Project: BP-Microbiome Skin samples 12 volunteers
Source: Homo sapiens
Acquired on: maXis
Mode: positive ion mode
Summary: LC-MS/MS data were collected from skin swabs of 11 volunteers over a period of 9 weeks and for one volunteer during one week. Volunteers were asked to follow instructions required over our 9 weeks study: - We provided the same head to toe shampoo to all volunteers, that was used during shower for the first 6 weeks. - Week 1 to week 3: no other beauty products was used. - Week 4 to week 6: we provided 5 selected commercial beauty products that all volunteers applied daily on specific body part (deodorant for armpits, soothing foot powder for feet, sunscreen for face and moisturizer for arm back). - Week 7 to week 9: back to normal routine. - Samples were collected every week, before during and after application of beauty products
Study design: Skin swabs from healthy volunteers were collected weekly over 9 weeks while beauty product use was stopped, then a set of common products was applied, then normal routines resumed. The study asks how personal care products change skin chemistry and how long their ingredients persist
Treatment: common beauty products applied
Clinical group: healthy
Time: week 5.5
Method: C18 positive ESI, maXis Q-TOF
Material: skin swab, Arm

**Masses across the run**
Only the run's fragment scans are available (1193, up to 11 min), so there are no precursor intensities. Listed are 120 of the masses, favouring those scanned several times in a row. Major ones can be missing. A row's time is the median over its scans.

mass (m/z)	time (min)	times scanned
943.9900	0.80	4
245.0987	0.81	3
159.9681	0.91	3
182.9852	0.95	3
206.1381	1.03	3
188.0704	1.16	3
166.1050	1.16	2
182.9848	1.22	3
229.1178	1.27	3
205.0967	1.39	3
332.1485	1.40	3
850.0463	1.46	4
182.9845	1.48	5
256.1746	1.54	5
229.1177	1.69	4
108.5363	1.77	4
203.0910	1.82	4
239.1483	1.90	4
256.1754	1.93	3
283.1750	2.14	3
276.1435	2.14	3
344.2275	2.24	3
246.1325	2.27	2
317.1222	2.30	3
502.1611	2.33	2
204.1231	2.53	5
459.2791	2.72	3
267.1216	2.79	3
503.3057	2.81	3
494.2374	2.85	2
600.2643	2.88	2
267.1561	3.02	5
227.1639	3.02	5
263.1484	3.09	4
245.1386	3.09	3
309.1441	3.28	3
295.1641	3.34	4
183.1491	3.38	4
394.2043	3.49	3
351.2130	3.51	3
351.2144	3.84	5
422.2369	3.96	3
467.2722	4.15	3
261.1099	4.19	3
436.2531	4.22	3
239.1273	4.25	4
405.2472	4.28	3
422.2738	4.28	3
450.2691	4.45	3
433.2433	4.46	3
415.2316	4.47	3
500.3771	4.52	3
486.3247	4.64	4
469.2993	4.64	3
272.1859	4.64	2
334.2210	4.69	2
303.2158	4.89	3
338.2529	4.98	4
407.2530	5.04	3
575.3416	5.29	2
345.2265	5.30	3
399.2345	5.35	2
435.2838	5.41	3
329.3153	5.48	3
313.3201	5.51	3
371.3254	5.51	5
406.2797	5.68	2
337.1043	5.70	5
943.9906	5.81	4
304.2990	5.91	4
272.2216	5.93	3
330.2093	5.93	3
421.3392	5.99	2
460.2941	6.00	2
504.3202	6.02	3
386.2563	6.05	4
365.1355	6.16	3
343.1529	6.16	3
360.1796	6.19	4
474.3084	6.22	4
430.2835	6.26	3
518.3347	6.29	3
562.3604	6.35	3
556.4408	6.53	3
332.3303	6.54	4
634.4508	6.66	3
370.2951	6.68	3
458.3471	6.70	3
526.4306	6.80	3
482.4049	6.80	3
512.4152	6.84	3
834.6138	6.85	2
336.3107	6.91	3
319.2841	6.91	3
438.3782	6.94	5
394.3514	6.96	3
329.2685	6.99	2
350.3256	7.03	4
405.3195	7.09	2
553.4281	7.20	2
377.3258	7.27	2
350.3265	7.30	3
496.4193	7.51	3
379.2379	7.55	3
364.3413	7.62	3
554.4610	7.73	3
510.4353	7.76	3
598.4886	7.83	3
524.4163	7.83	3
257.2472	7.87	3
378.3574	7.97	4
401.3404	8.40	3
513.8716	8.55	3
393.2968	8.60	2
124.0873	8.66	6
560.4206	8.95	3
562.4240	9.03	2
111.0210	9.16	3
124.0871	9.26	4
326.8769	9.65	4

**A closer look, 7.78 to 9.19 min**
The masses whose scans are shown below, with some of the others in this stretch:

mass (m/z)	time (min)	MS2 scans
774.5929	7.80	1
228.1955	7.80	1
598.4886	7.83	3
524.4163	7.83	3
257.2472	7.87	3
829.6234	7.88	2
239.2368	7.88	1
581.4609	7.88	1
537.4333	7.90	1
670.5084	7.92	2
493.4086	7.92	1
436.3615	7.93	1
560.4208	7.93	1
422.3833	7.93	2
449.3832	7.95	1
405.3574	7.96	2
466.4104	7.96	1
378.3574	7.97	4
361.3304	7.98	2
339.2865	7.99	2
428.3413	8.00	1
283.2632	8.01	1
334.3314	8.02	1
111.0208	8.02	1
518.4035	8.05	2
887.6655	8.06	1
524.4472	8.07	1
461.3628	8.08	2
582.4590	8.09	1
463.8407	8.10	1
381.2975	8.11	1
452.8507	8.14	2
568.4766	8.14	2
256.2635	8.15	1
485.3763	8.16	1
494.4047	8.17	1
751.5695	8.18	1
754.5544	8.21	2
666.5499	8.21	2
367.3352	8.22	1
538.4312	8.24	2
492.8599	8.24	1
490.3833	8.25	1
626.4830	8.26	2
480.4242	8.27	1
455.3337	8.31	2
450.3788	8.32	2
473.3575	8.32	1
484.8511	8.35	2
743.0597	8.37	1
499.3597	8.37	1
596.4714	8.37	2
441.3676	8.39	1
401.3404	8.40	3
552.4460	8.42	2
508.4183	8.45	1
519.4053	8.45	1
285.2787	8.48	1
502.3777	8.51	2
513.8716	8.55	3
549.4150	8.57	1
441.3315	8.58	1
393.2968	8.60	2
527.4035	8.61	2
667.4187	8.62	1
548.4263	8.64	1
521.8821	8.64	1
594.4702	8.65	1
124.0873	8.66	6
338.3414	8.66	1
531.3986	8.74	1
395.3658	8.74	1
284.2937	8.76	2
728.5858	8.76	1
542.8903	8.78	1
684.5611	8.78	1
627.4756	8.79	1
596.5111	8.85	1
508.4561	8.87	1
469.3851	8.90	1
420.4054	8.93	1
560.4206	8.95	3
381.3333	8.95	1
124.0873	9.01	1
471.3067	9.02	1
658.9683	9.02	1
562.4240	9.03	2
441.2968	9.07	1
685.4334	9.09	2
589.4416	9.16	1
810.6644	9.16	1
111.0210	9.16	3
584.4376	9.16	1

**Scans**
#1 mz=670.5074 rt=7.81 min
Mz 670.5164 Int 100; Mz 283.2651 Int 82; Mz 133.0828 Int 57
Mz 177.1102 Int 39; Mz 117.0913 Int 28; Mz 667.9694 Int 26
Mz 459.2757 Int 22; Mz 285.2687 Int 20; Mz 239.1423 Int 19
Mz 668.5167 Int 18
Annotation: Unknown.

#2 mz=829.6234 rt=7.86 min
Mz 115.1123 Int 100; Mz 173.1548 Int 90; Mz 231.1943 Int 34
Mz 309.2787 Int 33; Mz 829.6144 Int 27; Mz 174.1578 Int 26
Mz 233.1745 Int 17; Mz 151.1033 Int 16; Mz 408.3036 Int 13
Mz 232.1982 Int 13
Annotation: Low-mass fragments fit 173.1548 C10H21O2+.

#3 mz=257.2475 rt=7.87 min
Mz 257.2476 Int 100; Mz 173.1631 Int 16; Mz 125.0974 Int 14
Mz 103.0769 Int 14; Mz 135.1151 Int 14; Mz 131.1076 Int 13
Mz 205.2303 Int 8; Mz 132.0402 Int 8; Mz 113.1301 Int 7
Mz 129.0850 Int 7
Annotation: Ion formula probably C16H33O2+. Possibly formed in the source.

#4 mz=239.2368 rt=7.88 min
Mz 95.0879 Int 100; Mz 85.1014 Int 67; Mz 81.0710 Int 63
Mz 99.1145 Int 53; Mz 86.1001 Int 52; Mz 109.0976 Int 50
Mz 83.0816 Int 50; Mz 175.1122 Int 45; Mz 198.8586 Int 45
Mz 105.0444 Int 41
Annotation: Likely formula C16H30O ([M+H]+, ion C16H31O+). Some main peaks are unassigned, so the spectrum may be mixed.

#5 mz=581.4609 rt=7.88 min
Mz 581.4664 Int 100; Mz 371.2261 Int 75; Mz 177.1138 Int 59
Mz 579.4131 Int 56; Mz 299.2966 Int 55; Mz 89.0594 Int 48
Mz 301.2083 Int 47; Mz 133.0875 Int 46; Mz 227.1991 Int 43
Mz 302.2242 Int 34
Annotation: Ion formula probably C31H65O9+. This scan alone may not settle the call. Some main peaks are unassigned, so the spectrum may be mixed.

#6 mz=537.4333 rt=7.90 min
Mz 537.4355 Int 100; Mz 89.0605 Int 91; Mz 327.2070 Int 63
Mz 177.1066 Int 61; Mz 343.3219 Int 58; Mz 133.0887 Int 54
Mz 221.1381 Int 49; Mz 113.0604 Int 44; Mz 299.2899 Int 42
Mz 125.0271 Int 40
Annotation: The ion is C29H61O8+. This scan alone may not settle the call. Some main peaks are unassigned, so the spectrum may be mixed.

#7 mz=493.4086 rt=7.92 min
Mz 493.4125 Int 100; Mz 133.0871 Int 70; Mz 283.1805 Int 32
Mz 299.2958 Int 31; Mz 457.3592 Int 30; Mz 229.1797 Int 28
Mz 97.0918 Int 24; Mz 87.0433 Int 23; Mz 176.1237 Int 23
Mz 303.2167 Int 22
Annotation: The ion is C27H57O7+. This scan alone may not settle the call. Some main peaks are unassigned, so the spectrum may be mixed.

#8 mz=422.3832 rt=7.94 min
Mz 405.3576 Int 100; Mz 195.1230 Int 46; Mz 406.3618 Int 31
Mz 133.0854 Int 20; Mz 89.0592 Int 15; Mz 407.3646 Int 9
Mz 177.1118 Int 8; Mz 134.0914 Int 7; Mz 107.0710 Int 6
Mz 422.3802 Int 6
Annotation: Tentatively 2-[2-[2-(2-pentadecoxyethoxy)ethoxy]ethoxy]ethanol, CCCCCCCCCCCCCCCOCCOCCOCCOCCO or a related isomer (C23H48O5, [M+NH4]+). Class: Organooxygen compounds.
Peak formulas, by exact mass: 107.0710 C4H11O3+ | 195.1230 C8H19O5+ | 405.3576 C23H49O5+ loss of NH3 | 422.3802 C23H52NO5+ precursor

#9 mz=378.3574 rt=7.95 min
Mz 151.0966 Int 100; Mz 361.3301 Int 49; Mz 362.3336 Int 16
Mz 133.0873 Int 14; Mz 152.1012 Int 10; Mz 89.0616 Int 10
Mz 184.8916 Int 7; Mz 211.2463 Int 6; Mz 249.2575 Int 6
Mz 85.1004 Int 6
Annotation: Tentatively 2-[2-(2-pentadecoxyethoxy)ethoxy]ethanol, CCCCCCCCCCCCCCCOCCOCCOCCO or a related isomer (C21H44O4, [M+NH4]+). This scan alone may not settle the call.
Peak formulas, by exact mass: 85.1004 C6H13+ | 151.0966 C6H15O4+ | 249.2575 C18H33+ | 361.3301 C21H45O4+ loss of NH3

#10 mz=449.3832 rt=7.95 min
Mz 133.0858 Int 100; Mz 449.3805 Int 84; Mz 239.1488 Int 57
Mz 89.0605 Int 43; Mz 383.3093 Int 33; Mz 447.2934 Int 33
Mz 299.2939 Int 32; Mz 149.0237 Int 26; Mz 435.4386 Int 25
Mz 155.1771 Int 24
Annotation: Likely formula C25H52O6 ([M+H]+, ion C25H53O6+).

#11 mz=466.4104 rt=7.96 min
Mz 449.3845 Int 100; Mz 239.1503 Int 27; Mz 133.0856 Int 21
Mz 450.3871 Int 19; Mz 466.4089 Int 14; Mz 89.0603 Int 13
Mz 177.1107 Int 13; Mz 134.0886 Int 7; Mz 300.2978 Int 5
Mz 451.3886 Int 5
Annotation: Elutes with scan 10, and together they fit one molecule, C25H52O6, as [M+H]+ there and [M+NH4]+ here. Tentatively CCCCCCCCCCCCCCCOCCOCCOCCOCCOCCO or a related isomer (C25H52O6, [M+NH4]+). Class: Organooxygen compounds.
Peak formulas, by exact mass: 239.1503 C10H23O6+ | 449.3845 C25H53O6+ loss of NH3 | 466.4089 C25H56NO6+ precursor

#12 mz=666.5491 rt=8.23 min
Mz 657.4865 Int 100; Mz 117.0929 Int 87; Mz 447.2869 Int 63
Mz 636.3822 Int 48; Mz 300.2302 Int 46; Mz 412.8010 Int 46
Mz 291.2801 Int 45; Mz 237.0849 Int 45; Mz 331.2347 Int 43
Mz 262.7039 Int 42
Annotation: Ion formula probably C36H76NO9+. This scan alone may not settle the call. Some main peaks are unassigned, so the spectrum may be mixed.

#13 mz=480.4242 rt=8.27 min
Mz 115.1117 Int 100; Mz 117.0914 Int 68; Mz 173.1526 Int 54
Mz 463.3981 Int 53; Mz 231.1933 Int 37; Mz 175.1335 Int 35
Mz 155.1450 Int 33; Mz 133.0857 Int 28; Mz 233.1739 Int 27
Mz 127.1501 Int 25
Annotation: The ion is C26H58NO6+. This scan alone may not settle the call.

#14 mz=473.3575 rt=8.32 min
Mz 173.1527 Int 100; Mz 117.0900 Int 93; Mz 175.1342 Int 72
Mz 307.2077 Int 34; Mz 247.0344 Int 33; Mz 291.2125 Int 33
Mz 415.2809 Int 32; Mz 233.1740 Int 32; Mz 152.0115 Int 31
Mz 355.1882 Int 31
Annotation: Ranked ion formulas (unconfirmed): C25H49N2O6+, score 0.09.

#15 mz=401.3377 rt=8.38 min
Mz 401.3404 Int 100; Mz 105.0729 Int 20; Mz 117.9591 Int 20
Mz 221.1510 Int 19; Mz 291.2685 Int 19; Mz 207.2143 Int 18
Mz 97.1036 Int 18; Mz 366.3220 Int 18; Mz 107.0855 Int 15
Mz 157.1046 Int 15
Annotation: Ion formula probably C27H45O2+. This scan alone may not settle the call. Some main peaks are unassigned, so the spectrum may be mixed.

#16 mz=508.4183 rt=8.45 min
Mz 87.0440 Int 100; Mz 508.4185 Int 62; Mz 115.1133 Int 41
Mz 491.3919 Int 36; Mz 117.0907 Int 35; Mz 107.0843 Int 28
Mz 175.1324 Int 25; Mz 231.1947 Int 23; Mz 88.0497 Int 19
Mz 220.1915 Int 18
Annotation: Precursor loses NH3 to 491.3919. Low-mass fragments fit 87.0440 C4H7O2+.

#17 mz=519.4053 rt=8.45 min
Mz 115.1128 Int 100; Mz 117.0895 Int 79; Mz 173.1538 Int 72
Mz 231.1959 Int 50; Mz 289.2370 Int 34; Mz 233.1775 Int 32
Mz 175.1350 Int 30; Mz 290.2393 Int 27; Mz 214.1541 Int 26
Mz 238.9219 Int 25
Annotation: Low-mass fragments fit 115.1128 C7H15O+.

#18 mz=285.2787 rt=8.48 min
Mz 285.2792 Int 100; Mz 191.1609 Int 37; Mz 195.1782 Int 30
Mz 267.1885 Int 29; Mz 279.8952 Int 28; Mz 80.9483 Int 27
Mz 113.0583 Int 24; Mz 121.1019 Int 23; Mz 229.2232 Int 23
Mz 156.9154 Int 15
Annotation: Ion formula probably C18H37O2+. This scan alone may not settle the call. Some main peaks are unassigned, so the spectrum may be mixed.

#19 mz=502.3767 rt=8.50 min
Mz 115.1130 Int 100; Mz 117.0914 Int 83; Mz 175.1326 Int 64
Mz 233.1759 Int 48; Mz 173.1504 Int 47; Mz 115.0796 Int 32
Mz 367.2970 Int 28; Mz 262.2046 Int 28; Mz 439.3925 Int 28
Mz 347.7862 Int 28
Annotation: Low-mass fragments fit 115.1130 C7H15O+.

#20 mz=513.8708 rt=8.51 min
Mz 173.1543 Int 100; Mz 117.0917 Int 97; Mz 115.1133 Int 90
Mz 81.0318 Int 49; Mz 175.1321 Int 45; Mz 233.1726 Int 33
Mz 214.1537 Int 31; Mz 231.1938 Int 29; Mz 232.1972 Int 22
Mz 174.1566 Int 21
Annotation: Unassigned.

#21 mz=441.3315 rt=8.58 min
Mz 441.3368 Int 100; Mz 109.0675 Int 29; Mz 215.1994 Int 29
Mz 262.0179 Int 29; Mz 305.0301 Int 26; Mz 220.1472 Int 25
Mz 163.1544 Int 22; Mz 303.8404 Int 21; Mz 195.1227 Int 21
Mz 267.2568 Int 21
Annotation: Ion formula probably C27H46NaO3+. Another ion of the same compound would help confirm this. Some main peaks are unassigned, so the spectrum may be mixed.

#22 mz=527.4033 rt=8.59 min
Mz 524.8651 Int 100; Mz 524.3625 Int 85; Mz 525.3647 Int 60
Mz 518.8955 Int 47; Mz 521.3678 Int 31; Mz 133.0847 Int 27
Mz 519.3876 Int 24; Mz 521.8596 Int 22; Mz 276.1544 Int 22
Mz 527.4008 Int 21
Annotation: Unassigned.

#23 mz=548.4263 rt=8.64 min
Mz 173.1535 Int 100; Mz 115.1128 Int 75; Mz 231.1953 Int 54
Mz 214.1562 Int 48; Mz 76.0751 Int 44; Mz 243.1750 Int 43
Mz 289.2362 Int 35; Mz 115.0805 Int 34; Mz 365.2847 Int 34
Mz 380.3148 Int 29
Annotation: Low-mass fragments fit 115.1128 C7H15O+, 76.0751 C3H10NO+.

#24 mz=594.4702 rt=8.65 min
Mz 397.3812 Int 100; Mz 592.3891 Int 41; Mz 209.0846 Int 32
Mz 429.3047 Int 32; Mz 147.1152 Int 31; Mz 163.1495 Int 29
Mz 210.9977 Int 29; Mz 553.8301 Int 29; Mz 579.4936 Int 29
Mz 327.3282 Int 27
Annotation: Ion formula probably C35H64NO6+. Some main peaks are unassigned, so the spectrum may be mixed.

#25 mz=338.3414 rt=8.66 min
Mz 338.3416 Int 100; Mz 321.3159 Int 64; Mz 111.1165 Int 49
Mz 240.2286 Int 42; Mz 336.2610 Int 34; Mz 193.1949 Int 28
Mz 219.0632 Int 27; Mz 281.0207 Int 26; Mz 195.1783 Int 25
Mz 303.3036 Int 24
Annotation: Ion formula probably C22H44NO+. Some main peaks are unassigned, so the spectrum may be mixed.

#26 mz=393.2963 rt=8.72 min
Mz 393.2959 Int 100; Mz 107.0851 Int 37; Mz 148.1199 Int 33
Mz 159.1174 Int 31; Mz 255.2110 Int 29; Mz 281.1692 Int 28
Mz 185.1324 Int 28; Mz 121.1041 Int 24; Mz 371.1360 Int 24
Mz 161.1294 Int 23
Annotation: Ion formula probably C22H42NaO4+. Another ion of the same compound would help confirm this. Some main peaks are unassigned, so the spectrum may be mixed.

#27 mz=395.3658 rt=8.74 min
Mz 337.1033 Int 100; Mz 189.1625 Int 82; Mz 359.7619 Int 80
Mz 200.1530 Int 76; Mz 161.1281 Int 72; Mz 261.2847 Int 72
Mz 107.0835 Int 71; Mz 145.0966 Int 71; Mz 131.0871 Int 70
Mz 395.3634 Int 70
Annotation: Ion formula probably C29H47+. This scan alone may not settle the call. Some main peaks are unassigned, so the spectrum may be mixed.

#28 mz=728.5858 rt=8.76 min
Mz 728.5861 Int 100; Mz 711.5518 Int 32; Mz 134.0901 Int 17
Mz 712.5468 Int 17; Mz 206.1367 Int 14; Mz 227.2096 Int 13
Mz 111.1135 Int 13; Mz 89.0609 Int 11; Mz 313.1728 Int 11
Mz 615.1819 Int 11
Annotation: Ion formula probably C38H82NO11+. This scan alone may not settle the call.

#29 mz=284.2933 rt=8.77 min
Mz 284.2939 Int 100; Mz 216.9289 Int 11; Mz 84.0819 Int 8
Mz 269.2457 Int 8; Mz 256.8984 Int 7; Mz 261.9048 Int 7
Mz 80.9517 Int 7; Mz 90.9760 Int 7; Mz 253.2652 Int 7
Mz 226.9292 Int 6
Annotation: Ion formula probably C18H38NO+. This scan alone may not settle the call.

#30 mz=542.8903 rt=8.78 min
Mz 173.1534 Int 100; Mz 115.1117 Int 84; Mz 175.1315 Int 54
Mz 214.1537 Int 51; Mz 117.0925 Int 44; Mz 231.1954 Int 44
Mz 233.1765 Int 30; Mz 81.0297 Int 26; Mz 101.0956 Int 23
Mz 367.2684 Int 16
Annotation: No annotation.

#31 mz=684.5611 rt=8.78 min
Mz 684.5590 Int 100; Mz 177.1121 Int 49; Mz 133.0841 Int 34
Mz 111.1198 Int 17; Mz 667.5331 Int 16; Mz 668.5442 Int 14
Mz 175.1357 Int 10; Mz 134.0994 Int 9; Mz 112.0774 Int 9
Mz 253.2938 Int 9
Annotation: Ion formula probably C36H78NO10+.

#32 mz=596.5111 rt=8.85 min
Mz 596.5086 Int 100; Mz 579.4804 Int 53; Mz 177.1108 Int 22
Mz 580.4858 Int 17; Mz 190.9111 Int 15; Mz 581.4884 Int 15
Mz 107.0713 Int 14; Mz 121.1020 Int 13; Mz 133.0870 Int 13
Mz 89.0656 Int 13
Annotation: The ion is C32H70NO8+. This scan alone may not settle the call.

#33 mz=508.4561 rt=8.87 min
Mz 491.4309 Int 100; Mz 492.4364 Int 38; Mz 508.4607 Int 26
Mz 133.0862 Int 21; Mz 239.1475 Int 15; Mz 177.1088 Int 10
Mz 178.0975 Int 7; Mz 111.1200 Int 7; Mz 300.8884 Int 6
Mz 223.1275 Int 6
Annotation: Tentatively 2-[2-[2-[2-(2-octadecoxyethoxy)ethoxy]ethoxy]ethoxy]ethanol, CCCCCCCCCCCCCCCCCCOCCOCCOCCOCCOCCO or a related isomer (C28H58O6, [M+NH4]+). Class: Organooxygen compounds. This scan alone may not settle the call.
Candidates for C28H58O6 [M+NH4]+, with the chance of each: 0.40 2-[2-[2-[2-(2-octadecoxyethoxy)ethoxy]ethoxy]ethoxy]ethanol, CCCCCCCCCCCCCCCCCCOCCOCCOCCOCCOCCO | 0.60 not listed
Peak formulas, by exact mass: 239.1475 C10H23O6+ | 491.4309 C28H59O6+ loss of NH3 | 508.4607 C28H62NO6+ precursor

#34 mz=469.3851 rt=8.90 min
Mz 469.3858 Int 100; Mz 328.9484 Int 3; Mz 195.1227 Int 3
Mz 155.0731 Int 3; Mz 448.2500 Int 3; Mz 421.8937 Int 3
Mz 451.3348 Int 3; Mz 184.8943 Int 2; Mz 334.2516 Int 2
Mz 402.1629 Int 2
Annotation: Ion formula probably C26H54NaO5+. Another ion of the same compound would help confirm this.

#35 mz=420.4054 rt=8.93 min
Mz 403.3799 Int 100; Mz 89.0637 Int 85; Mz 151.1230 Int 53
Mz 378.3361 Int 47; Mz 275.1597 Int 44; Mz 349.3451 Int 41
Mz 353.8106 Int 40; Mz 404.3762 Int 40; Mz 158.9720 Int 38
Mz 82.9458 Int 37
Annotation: Ion formula probably C24H54NO4+. Some main peaks are unassigned, so the spectrum may be mixed.

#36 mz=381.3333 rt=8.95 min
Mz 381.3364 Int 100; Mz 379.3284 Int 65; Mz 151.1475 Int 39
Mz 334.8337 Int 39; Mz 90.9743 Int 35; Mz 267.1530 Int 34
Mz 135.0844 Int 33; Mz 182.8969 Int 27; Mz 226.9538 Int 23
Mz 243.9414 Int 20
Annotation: The ion is C22H46NaO3+. Another ion of the same compound would help confirm this. Some main peaks are unassigned, so the spectrum may be mixed.

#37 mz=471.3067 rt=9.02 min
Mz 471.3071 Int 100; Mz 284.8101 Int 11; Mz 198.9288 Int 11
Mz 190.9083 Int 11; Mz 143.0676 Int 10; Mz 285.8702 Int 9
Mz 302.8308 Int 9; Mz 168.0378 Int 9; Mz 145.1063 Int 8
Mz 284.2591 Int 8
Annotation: Ion formula probably C27H44NaO5+. Another ion of the same compound would help confirm this.

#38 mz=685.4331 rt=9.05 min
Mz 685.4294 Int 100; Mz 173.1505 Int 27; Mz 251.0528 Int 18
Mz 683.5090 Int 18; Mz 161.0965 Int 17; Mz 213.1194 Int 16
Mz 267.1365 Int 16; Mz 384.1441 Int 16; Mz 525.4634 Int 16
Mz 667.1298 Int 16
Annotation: Ion formula probably C42H63NaO4P+. Another ion of the same compound would help confirm this.

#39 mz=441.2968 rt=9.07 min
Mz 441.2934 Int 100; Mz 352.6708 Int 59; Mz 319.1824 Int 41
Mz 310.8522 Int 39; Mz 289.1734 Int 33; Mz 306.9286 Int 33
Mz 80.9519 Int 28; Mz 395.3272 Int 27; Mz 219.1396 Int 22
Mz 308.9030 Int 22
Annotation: Ion formula probably C26H42NaO4+. Another ion of the same compound would help confirm this. Some main peaks are unassigned, so the spectrum may be mixed.

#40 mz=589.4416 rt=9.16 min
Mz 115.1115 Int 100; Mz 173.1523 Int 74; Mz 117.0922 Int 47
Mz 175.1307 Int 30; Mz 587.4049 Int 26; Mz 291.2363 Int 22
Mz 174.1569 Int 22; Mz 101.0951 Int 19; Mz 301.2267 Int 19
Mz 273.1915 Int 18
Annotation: Low-mass fragments fit 117.0922 C6H13O2+.

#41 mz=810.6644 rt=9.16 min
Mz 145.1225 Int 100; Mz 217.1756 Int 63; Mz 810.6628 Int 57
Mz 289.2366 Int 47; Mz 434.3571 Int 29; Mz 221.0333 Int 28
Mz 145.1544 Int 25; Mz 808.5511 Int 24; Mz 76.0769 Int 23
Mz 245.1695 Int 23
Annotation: Low-mass fragments fit 76.0769 C3H10NO+.

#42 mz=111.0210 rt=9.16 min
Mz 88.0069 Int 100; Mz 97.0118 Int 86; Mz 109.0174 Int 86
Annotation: Ion formula probably C2H8O3P+. This scan alone may not settle the call. Some main peaks are unassigned, so the spectrum may be mixed.

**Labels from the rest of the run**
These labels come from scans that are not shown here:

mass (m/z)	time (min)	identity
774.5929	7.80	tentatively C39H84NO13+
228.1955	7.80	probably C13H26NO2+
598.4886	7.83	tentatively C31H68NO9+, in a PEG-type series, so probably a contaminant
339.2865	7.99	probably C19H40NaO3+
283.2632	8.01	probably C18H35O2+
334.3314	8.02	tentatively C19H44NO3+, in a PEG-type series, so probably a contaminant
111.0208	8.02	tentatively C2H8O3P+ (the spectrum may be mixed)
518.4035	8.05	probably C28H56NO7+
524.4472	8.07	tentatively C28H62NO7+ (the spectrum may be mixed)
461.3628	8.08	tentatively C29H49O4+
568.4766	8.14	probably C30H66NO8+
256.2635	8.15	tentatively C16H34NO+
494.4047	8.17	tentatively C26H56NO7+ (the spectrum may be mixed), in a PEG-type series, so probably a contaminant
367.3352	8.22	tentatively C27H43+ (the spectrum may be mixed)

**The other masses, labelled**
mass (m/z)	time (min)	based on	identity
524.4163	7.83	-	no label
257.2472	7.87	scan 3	tentatively C16H33O2+
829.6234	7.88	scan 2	no label
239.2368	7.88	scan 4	probably C16H30O [M+H]+ (the spectrum may be mixed)
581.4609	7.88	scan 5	tentatively C31H65O9+ (the spectrum may be mixed), in a PEG-type series, so probably a contaminant
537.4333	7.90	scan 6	probably C29H61O8+ (the spectrum may be mixed), in a PEG-type series, so probably a contaminant
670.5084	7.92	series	probably an ethoxylated polymer, one of a series 44.026 Da apart in neutral mass
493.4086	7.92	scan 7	probably C27H57O7+ (the spectrum may be mixed), in a PEG-type series, so probably a contaminant
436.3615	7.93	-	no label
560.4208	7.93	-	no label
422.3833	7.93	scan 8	tentatively 2-[2-[2-(2-pentadecoxyethoxy)ethoxy]ethoxy]ethanol or an isomer, C23H48O5 [M+NH4]+, usually a lab contaminant
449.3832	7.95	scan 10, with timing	probably [M+H]+ of the molecule that gives 466.4104 (tentatively CCCCCCCCCCCCCCCOCCOCCOCCOCCOCCO or an isomer), usually a lab contaminant
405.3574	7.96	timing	probably [M+H]+ of the molecule that gives 422.3833 (C23H48O5), usually a lab contaminant
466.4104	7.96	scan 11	tentatively CCCCCCCCCCCCCCCOCCOCCOCCOCCOCCO or an isomer, C25H52O6 [M+NH4]+, usually a lab contaminant
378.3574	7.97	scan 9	tentatively 2-[2-(2-pentadecoxyethoxy)ethoxy]ethanol or an isomer, C21H44O4 [M+NH4]+, usually a lab contaminant
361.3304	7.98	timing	probably [M+H]+ of the molecule that gives 378.3574 (tentatively 2-[2-(2-pentadecoxyethoxy)ethoxy]ethanol or an isomer), usually a lab contaminant
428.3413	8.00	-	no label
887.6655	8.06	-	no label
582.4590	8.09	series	probably an ethoxylated polymer, one of a series 44.026 Da apart in neutral mass
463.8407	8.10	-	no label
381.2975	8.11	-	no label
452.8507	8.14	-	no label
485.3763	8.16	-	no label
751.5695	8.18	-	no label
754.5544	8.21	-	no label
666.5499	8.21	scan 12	tentatively C36H76NO9+ (the spectrum may be mixed)
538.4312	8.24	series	probably an ethoxylated polymer, one of a series 44.026 Da apart in neutral mass
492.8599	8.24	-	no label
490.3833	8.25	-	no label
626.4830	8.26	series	probably an ethoxylated polymer, one of a series 44.026 Da apart in neutral mass
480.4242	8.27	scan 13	probably C26H58NO6+
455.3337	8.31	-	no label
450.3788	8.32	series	probably an ethoxylated polymer, one of a series 44.026 Da apart in neutral mass
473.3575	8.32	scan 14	no label
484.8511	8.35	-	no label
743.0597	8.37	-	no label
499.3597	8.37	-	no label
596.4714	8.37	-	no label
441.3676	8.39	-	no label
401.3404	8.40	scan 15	tentatively C27H45O2+ (the spectrum may be mixed)
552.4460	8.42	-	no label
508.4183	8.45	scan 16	no label
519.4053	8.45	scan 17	no label
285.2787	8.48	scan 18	tentatively C18H37O2+ (the spectrum may be mixed)
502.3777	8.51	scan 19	no label
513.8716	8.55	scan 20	no label
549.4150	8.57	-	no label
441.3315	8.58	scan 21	tentatively C27H46NaO3+ (the spectrum may be mixed)
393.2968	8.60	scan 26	tentatively C22H42NaO4+ (the spectrum may be mixed)
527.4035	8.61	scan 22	no label
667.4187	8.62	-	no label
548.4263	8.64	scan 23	no label
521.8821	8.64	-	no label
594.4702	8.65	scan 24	tentatively C35H64NO6+ (the spectrum may be mixed)
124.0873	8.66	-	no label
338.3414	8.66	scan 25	tentatively C22H44NO+ (the spectrum may be mixed)
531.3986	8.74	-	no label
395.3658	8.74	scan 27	tentatively C29H47+ (the spectrum may be mixed)
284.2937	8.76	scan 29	tentatively C18H38NO+
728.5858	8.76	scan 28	tentatively C38H82NO11+
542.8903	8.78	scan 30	no label
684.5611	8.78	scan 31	tentatively C36H78NO10+
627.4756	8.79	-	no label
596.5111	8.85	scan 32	probably C32H70NO8+
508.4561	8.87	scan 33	tentatively 2-[2-[2-[2-(2-octadecoxyethoxy)ethoxy]ethoxy]ethoxy]ethanol or an isomer, C28H58O6 [M+NH4]+, usually a lab contaminant
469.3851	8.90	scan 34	tentatively C26H54NaO5+
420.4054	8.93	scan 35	tentatively C24H54NO4+ (the spectrum may be mixed)
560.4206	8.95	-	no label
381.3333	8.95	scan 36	probably C22H46NaO3+ (the spectrum may be mixed)
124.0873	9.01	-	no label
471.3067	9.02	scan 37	tentatively C27H44NaO5+
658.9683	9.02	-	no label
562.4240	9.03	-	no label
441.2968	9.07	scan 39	tentatively C26H42NaO4+ (the spectrum may be mixed)
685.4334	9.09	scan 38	tentatively C42H63NaO4P+
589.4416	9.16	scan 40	no label
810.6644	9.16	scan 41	no label
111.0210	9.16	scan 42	tentatively C2H8O3P+ (the spectrum may be mixed)
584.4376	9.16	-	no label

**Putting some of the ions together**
- At 7.93 min, 2 masses probably come from one molecule, tentatively 2-[2-[2-(2-pentadecoxyethoxy)ethoxy]ethoxy]ethanol or an isomer (C23H48O5), usually a lab contaminant: 422.3833 [M+NH4]+ and 405.3574 [M+H]+.
- At 7.96 min, 2 masses probably come from one molecule, tentatively CCCCCCCCCCCCCCCOCCOCCOCCOCCOCCO or an isomer (C25H52O6), usually a lab contaminant: 466.4104 [M+NH4]+ and 449.3832 [M+H]+.
- At 7.97 min, 2 masses probably come from one molecule, tentatively 2-[2-(2-pentadecoxyethoxy)ethoxy]ethanol or an isomer (C21H44O4), usually a lab contaminant: 378.3574 [M+NH4]+ and 361.3304 [M+H]+.